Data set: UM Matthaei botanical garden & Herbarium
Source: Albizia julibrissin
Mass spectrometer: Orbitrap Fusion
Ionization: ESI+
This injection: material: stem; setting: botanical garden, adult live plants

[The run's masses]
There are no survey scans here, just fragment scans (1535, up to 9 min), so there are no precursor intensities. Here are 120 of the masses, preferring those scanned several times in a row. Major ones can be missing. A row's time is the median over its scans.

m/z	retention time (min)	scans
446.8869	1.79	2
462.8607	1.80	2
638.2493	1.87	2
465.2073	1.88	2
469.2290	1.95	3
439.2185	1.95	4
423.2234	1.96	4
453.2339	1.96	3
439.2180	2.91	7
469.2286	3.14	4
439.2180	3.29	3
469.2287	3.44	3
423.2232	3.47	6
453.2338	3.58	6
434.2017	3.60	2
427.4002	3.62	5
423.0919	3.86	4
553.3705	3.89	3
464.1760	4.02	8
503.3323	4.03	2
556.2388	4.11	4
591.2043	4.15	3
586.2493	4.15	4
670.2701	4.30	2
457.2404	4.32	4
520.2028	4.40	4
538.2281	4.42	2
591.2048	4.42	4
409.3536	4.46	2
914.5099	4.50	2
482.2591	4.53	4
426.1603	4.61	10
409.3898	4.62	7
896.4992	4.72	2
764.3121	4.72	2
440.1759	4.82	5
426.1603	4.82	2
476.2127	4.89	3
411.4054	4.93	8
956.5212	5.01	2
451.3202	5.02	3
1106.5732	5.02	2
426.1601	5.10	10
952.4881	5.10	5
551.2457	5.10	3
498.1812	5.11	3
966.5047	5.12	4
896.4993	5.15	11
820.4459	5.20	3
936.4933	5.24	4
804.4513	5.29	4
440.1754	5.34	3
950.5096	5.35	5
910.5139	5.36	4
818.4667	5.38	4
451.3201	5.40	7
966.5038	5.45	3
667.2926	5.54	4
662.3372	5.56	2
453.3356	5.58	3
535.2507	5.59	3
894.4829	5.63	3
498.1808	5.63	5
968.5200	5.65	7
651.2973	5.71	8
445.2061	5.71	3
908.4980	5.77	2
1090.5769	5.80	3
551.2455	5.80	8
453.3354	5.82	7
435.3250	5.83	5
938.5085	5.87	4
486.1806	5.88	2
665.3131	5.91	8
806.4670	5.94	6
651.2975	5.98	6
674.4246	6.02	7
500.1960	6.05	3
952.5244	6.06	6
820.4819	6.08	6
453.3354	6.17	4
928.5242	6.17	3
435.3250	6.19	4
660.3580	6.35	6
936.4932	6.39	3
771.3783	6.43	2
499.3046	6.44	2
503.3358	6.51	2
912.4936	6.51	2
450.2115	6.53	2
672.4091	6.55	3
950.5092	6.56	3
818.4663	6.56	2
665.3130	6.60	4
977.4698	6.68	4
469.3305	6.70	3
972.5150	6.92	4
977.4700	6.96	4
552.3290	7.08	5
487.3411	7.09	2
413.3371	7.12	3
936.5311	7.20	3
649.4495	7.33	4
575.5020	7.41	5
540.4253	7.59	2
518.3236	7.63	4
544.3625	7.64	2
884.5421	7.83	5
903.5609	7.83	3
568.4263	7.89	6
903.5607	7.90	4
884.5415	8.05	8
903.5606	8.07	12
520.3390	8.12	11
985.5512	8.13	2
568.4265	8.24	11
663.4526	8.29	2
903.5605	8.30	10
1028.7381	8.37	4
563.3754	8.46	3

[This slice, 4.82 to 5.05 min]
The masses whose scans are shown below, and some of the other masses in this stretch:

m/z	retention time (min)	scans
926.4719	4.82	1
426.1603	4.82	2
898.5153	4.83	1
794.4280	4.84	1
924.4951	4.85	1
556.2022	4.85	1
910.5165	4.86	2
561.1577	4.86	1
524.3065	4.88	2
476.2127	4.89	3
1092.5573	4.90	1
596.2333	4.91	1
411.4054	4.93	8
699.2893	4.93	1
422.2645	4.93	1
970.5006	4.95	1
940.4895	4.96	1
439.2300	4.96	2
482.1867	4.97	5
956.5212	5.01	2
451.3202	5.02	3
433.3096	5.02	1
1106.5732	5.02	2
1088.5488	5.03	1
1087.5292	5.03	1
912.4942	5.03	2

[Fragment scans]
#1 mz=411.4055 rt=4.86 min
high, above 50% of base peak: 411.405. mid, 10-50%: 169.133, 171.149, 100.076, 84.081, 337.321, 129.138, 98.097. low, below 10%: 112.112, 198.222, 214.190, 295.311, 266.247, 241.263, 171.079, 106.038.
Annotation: Likely formula C24H50N4O ([M+H]+, ion C24H51N4O+). Confidence 0.98.
Ranked candidates for C24H50N4O [M+H]+: 8-undecyl-1,5,9,13-tetrazacycloheptadecan-6-one, CCCCCCCCCCCC1CC(=O)NCCCNCCCCNCCCN1 (0.24); other (0.76)
Annotated peaks: 411.405 C24H51N4O+ (precursor); 337.321 C21H41N2O+; 295.311 C19H39N2+; 266.247 C17H32NO+; 241.263 C15H33N2+; 214.190 C11H24N3O+; 198.222 C13H28N+; 171.149 C9H19N2O+; 169.133 C9H17N2O+; 129.138 C7H17N2+; 112.112 C7H14N+; 100.076 C5H10NO+; 98.097 C6H12N+; 84.081 C5H10N+

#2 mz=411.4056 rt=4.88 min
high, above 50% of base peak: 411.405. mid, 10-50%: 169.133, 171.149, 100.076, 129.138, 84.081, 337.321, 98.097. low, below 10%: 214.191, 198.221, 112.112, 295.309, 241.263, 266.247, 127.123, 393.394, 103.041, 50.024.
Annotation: Likely formula C24H50N4O ([M+H]+, ion C24H51N4O+). Confidence 0.98.
Ranked candidates for C24H50N4O [M+H]+: 8-undecyl-1,5,9,13-tetrazacycloheptadecan-6-one, CCCCCCCCCCCC1CC(=O)NCCCNCCCCNCCCN1 (0.24); other (0.76)
Annotated peaks: 411.405 C24H51N4O+ (precursor); 337.321 C21H41N2O+; 295.309 C19H39N2+; 266.247 C17H32NO+; 241.263 C15H33N2+; 214.191 C11H24N3O+; 198.221 C13H28N+; 171.149 C9H19N2O+; 169.133 C9H17N2O+; 129.138 C7H17N2+; 127.123 C7H15N2+; 112.112 C7H14N+; 100.076 C5H10NO+; 98.097 C6H12N+; 84.081 C5H10N+

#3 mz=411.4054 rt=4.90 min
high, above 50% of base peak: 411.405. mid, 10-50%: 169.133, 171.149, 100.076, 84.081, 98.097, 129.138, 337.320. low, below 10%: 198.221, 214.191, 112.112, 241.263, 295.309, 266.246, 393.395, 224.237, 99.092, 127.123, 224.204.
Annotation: Likely formula C24H50N4O ([M+H]+, ion C24H51N4O+). Confidence 0.98.
Ranked candidates for C24H50N4O [M+H]+: 8-undecyl-1,5,9,13-tetrazacycloheptadecan-6-one, CCCCCCCCCCCC1CC(=O)NCCCNCCCCNCCCN1 (0.24); other (0.76)
Annotated peaks: 411.405 C24H51N4O+ (precursor); 393.395 C24H49N4+; 337.320 C21H41N2O+; 295.309 C19H39N2+; 241.263 C15H33N2+; 214.191 C11H24N3O+; 198.221 C13H28N+; 171.149 C9H19N2O+; 169.133 C9H17N2O+; 129.138 C7H17N2+; 112.112 C7H14N+; 100.076 C5H10NO+; 98.097 C6H12N+; 84.081 C5H10N+

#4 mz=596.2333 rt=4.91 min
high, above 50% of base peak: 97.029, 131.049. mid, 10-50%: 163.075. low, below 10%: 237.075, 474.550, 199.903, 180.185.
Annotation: Ion formula C28H38NO13+; adduct and structure open. Confidence 0.90.
Annotated peaks: 237.075 C12H13O5+; 163.075 C10H11O2+; 131.049 C9H7O+; 97.029 C5H5O2+

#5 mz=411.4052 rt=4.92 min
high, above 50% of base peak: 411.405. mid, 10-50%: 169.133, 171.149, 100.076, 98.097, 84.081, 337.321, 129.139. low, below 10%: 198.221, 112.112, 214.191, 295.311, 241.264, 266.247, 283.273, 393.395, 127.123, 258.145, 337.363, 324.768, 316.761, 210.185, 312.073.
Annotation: Likely formula C24H50N4O ([M+H]+, ion C24H51N4O+). Confidence 0.98.
Ranked candidates for C24H50N4O [M+H]+: 8-undecyl-1,5,9,13-tetrazacycloheptadecan-6-one, CCCCCCCCCCCC1CC(=O)NCCCNCCCCNCCCN1 (0.24); other (0.76)
Annotated peaks: 411.405 C24H51N4O+ (precursor); 393.395 C24H49N4+; 337.321 C21H41N2O+; 295.311 C19H39N2+; 283.273 C17H35N2O+; 266.247 C17H32NO+; 241.264 C15H33N2+; 214.191 C11H24N3O+; 198.221 C13H28N+; 171.149 C9H19N2O+; 169.133 C9H17N2O+; 129.139 C7H17N2+; 112.112 C7H14N+; 100.076 C5H10NO+; 98.097 C6H12N+; 84.081 C5H10N+

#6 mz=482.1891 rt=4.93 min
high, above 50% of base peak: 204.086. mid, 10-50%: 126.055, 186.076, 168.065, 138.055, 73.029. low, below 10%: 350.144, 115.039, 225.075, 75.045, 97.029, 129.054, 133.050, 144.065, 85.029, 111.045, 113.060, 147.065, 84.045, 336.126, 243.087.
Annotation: Level 3: related to the [M+H-H2O]+ ion of Glycan Le-A Trisaccharide, CC(=O)NC1C(O)OC(CO)C(OC2OC(C)C(O)C(O)C2O)C1OC1OC(CO)C(O)C(O)C1O, with -CH2O (-30.0106 Da). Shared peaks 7, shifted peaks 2. Ion formula C19H32NO13+. The link is tentative.
Annotated peaks: 204.086 C8H14NO5+; 186.076 C8H12NO4+; 168.065 C8H10NO3+; 144.065 C6H10NO3+; 138.055 C7H8NO2+; 126.055 C6H8NO2+; 115.039 C5H7O3+; 111.045 C6H7O2+; 97.029 C5H5O2+

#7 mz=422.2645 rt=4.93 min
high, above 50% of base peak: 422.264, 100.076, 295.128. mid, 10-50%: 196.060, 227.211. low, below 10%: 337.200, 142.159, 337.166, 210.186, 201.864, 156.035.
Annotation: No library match. Tentative formulas, best first: C22H36N3O5+ 0.74. Top candidate: [M+H]+ of C22H35N3O5. Under C22H36N3O5+: fragment formulas: 337.200 C19H29O5+, 295.128 C14H19N2O5+, 227.211 C13H27N2O+, 210.186 C13H24NO+, 196.060 C9H10NO4+, 142.159 C9H20N+, 100.076 C5H10NO+.

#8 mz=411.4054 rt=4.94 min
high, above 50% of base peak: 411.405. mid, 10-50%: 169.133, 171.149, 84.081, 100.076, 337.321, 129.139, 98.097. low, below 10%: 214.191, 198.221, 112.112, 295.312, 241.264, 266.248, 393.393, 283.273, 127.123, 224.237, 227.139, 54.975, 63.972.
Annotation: Likely formula C24H50N4O ([M+H]+, ion C24H51N4O+). Confidence 0.98.
Ranked candidates for C24H50N4O [M+H]+: 8-undecyl-1,5,9,13-tetrazacycloheptadecan-6-one, CCCCCCCCCCCC1CC(=O)NCCCNCCCCNCCCN1 (0.24); other (0.76)
Annotated peaks: 411.405 C24H51N4O+ (precursor); 393.393 C24H49N4+; 337.321 C21H41N2O+; 295.312 C19H39N2+; 283.273 C17H35N2O+; 266.248 C17H32NO+; 241.264 C15H33N2+; 214.191 C11H24N3O+; 198.221 C13H28N+; 171.149 C9H19N2O+; 169.133 C9H17N2O+; 129.139 C7H17N2+; 127.123 C7H15N2+; 112.112 C7H14N+; 100.076 C5H10NO+; 98.097 C6H12N+; 84.081 C5H10N+

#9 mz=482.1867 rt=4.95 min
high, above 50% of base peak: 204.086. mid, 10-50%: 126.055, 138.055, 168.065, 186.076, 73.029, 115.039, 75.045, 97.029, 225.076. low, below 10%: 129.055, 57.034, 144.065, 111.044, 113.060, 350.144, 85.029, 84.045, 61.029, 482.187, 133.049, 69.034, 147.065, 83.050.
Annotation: Ion formula C19H32NO13+; adduct and structure open. Confidence 1.00.
Annotated peaks: 482.187 C19H32NO13+ (precursor); 350.144 C14H24NO9+; 225.076 C11H13O5+; 204.086 C8H14NO5+; 186.076 C8H12NO4+; 168.065 C8H10NO3+; 144.065 C6H10NO3+; 138.055 C7H8NO2+; 129.055 C6H9O3+; 126.055 C6H8NO2+; 115.039 C5H7O3+; 113.060 C6H9O2+; 111.044 C6H7O2+; 97.029 C5H5O2+; 75.045 C3H7O2+; 73.029 C3H5O2+; 57.034 C3H5O+

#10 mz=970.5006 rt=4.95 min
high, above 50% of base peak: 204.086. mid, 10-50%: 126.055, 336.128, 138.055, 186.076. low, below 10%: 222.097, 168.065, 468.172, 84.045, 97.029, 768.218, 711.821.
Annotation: Ion formula C48H76NO19+; adduct and structure open. Confidence 0.96.
Annotated peaks: 336.128 C13H22NO9+; 222.097 C8H16NO6+; 204.086 C8H14NO5+; 186.076 C8H12NO4+; 168.065 C8H10NO3+; 138.055 C7H8NO2+; 126.055 C6H8NO2+

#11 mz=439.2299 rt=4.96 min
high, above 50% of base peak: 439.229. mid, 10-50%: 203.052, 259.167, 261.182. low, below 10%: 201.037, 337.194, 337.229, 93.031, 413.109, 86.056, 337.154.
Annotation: Likely formula C21H36O8 ([M+Na]+, ion C21H36NaO8+). Confidence 0.98. Likely class: Prenol lipids.
Annotated peaks: 439.229 C21H36NaO8+ (precursor); 261.182 C15H26NaO2+; 259.167 C15H24NaO2+; 203.052 C6H12NaO6+; 201.037 C6H10NaO6+; 93.031 C4H6NaO+

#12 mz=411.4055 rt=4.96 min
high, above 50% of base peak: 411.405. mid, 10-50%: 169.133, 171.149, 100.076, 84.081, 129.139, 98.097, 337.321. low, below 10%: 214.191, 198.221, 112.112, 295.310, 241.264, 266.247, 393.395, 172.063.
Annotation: Likely formula C24H50N4O ([M+H]+, ion C24H51N4O+). Confidence 0.98.
Ranked candidates for C24H50N4O [M+H]+: 8-undecyl-1,5,9,13-tetrazacycloheptadecan-6-one, CCCCCCCCCCCC1CC(=O)NCCCNCCCCNCCCN1 (0.24); other (0.76)
Annotated peaks: 411.405 C24H51N4O+ (precursor); 393.395 C24H49N4+; 337.321 C21H41N2O+; 295.310 C19H39N2+; 266.247 C17H32NO+; 241.264 C15H33N2+; 214.191 C11H24N3O+; 198.221 C13H28N+; 171.149 C9H19N2O+; 169.133 C9H17N2O+; 129.139 C7H17N2+; 112.112 C7H14N+; 100.076 C5H10NO+; 98.097 C6H12N+; 84.081 C5H10N+

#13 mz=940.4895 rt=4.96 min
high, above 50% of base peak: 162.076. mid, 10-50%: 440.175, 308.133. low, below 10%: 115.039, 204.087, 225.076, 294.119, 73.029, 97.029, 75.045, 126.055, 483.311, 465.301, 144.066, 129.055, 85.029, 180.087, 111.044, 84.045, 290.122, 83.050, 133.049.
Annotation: Tentative composition C47H74NO18+. This ion alone may not settle the call. Confidence 0.68.
Annotated peaks: 483.311 C30H43O5+; 440.175 C17H30NO12+; 308.133 C12H22NO8+; 294.119 C11H20NO8+; 225.076 C11H13O5+; 204.087 C8H14NO5+; 162.076 C6H12NO4+; 126.055 C6H8NO2+; 115.039 C5H7O3+; 97.029 C5H5O2+; 75.045 C3H7O2+; 73.029 C3H5O2+

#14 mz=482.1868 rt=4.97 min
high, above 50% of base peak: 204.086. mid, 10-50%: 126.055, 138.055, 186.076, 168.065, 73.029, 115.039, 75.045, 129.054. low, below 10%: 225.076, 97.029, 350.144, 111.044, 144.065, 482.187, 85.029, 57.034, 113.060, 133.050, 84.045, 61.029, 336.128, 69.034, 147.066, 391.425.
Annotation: Level 3: related to the [M+H-H2O]+ ion of Glycan Le-A Trisaccharide, CC(=O)NC1C(O)OC(CO)C(OC2OC(C)C(O)C(O)C2O)C1OC1OC(CO)C(O)C(O)C1O, with -CH2O (-30.0106 Da). 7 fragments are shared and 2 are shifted. Ion formula C19H32NO13+. The link is tentative.
Annotated peaks: 482.187 C19H32NO13+ (precursor); 336.128 C13H22NO9+; 204.086 C8H14NO5+; 186.076 C8H12NO4+; 168.065 C8H10NO3+; 144.065 C6H10NO3+; 138.055 C7H8NO2+; 126.055 C6H8NO2+; 115.039 C5H7O3+; 111.044 C6H7O2+; 97.029 C5H5O2+

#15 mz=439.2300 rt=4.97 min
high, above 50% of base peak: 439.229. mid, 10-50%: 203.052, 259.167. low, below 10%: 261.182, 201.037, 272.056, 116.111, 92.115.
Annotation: Likely formula C21H36O8 ([M+Na]+, ion C21H36NaO8+). Confidence 1.00. Likely class: Prenol lipids.
Annotated peaks: 439.229 C21H36NaO8+ (precursor); 261.182 C15H26NaO2+; 259.167 C15H24NaO2+; 203.052 C6H12NaO6+; 201.037 C6H10NaO6+

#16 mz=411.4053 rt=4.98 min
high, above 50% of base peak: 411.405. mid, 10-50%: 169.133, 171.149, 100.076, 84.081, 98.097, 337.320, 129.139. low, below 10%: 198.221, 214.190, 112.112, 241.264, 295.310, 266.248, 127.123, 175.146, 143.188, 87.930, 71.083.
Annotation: Likely formula C24H50N4O ([M+H]+, ion C24H51N4O+). Confidence 0.98.
Ranked candidates for C24H50N4O [M+H]+: 8-undecyl-1,5,9,13-tetrazacycloheptadecan-6-one, CCCCCCCCCCCC1CC(=O)NCCCNCCCCNCCCN1 (0.24); other (0.76)
Annotated peaks: 411.405 C24H51N4O+ (precursor); 337.320 C21H41N2O+; 295.310 C19H39N2+; 266.248 C17H32NO+; 241.264 C15H33N2+; 214.190 C11H24N3O+; 198.221 C13H28N+; 171.149 C9H19N2O+; 169.133 C9H17N2O+; 129.139 C7H17N2+; 127.123 C7H15N2+; 112.112 C7H14N+; 100.076 C5H10NO+; 98.097 C6H12N+; 84.081 C5H10N+

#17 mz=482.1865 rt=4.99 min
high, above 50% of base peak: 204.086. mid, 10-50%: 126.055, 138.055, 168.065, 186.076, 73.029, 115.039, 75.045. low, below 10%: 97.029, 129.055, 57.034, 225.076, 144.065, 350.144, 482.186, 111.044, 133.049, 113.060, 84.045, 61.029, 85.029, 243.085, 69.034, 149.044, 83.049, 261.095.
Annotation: Ion formula C19H32NO13+; adduct and structure open. Confidence 1.00.
Annotated peaks: 482.186 C19H32NO13+ (precursor); 350.144 C14H24NO9+; 225.076 C11H13O5+; 204.086 C8H14NO5+; 186.076 C8H12NO4+; 168.065 C8H10NO3+; 144.065 C6H10NO3+; 138.055 C7H8NO2+; 129.055 C6H9O3+; 126.055 C6H8NO2+; 115.039 C5H7O3+; 111.044 C6H7O2+; 97.029 C5H5O2+; 75.045 C3H7O2+; 73.029 C3H5O2+; 57.034 C3H5O+

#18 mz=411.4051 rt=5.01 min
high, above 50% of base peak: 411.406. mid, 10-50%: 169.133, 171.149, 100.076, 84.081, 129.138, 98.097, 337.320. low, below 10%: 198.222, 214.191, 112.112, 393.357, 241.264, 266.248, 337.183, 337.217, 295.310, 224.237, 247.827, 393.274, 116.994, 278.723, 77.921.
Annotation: Likely formula C24H50N4O ([M+H]+, ion C24H51N4O+). Confidence 0.98.
Ranked candidates for C24H50N4O [M+H]+: 8-undecyl-1,5,9,13-tetrazacycloheptadecan-6-one, CCCCCCCCCCCC1CC(=O)NCCCNCCCCNCCCN1 (0.24); other (0.76)
Annotated peaks: 411.406 C24H51N4O+ (precursor); 337.320 C21H41N2O+; 295.310 C19H39N2+; 266.248 C17H32NO+; 241.264 C15H33N2+; 224.237 C15H30N+; 214.191 C11H24N3O+; 198.222 C13H28N+; 171.149 C9H19N2O+; 169.133 C9H17N2O+; 129.138 C7H17N2+; 112.112 C7H14N+; 100.076 C5H10NO+; 98.097 C6H12N+; 84.081 C5H10N+

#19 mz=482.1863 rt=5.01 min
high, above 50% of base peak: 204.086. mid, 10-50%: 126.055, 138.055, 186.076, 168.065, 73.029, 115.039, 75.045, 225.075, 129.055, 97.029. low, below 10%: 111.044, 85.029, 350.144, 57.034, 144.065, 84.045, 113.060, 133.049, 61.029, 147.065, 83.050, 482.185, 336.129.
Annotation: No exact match. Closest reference: Glycan Le-A Trisaccharide, CC(=O)NC1C(O)OC(CO)C(OC2OC(C)C(O)C(O)C2O)C1OC1OC(CO)C(O)C(O)C1O ([M+H-H2O]+ 512.1974), shifted by -30.0106 (-CH2O). (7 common, 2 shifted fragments) Ion formula C19H32NO13+. The link is tentative.
Annotated peaks: 482.185 C19H32NO13+ (precursor); 336.129 C13H22NO9+; 204.086 C8H14NO5+; 186.076 C8H12NO4+; 168.065 C8H10NO3+; 144.065 C6H10NO3+; 138.055 C7H8NO2+; 126.055 C6H8NO2+; 115.039 C5H7O3+; 111.044 C6H7O2+; 97.029 C5H5O2+

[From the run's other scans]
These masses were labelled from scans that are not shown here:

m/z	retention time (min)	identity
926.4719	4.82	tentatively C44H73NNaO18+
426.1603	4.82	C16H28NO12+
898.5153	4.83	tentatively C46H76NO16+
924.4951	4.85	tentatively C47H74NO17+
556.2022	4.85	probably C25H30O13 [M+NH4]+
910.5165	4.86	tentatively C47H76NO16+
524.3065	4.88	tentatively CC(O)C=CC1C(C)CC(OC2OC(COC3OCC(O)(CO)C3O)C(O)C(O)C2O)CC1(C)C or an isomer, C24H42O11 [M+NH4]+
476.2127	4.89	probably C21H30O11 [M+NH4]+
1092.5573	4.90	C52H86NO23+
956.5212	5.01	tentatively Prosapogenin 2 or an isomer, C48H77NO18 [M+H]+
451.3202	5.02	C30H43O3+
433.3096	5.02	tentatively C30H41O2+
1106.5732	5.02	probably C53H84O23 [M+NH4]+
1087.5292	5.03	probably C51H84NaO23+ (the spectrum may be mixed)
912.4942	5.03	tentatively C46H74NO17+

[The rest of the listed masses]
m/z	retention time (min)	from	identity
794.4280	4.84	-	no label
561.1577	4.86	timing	probably [M+Na]+ of the molecule that gives 556.2022 (C25H30O13)
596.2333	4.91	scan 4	C28H38NO13+
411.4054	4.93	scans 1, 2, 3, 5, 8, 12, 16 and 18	probably C24H50N4O [M+H]+
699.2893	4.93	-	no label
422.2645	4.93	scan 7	no label
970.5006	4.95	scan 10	C48H76NO19+
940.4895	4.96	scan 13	tentatively C47H74NO18+
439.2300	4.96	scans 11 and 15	probably C21H36O8 [M+Na]+
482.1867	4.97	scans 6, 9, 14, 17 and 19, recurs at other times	C19H32NO13+ (perhaps background, or a peak's tail)
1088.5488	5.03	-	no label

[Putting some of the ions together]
- At 4.85 min, 2 masses probably come from one molecule, C25H30O13: 556.2022 [M+NH4]+ and 561.1577 [M+Na]+.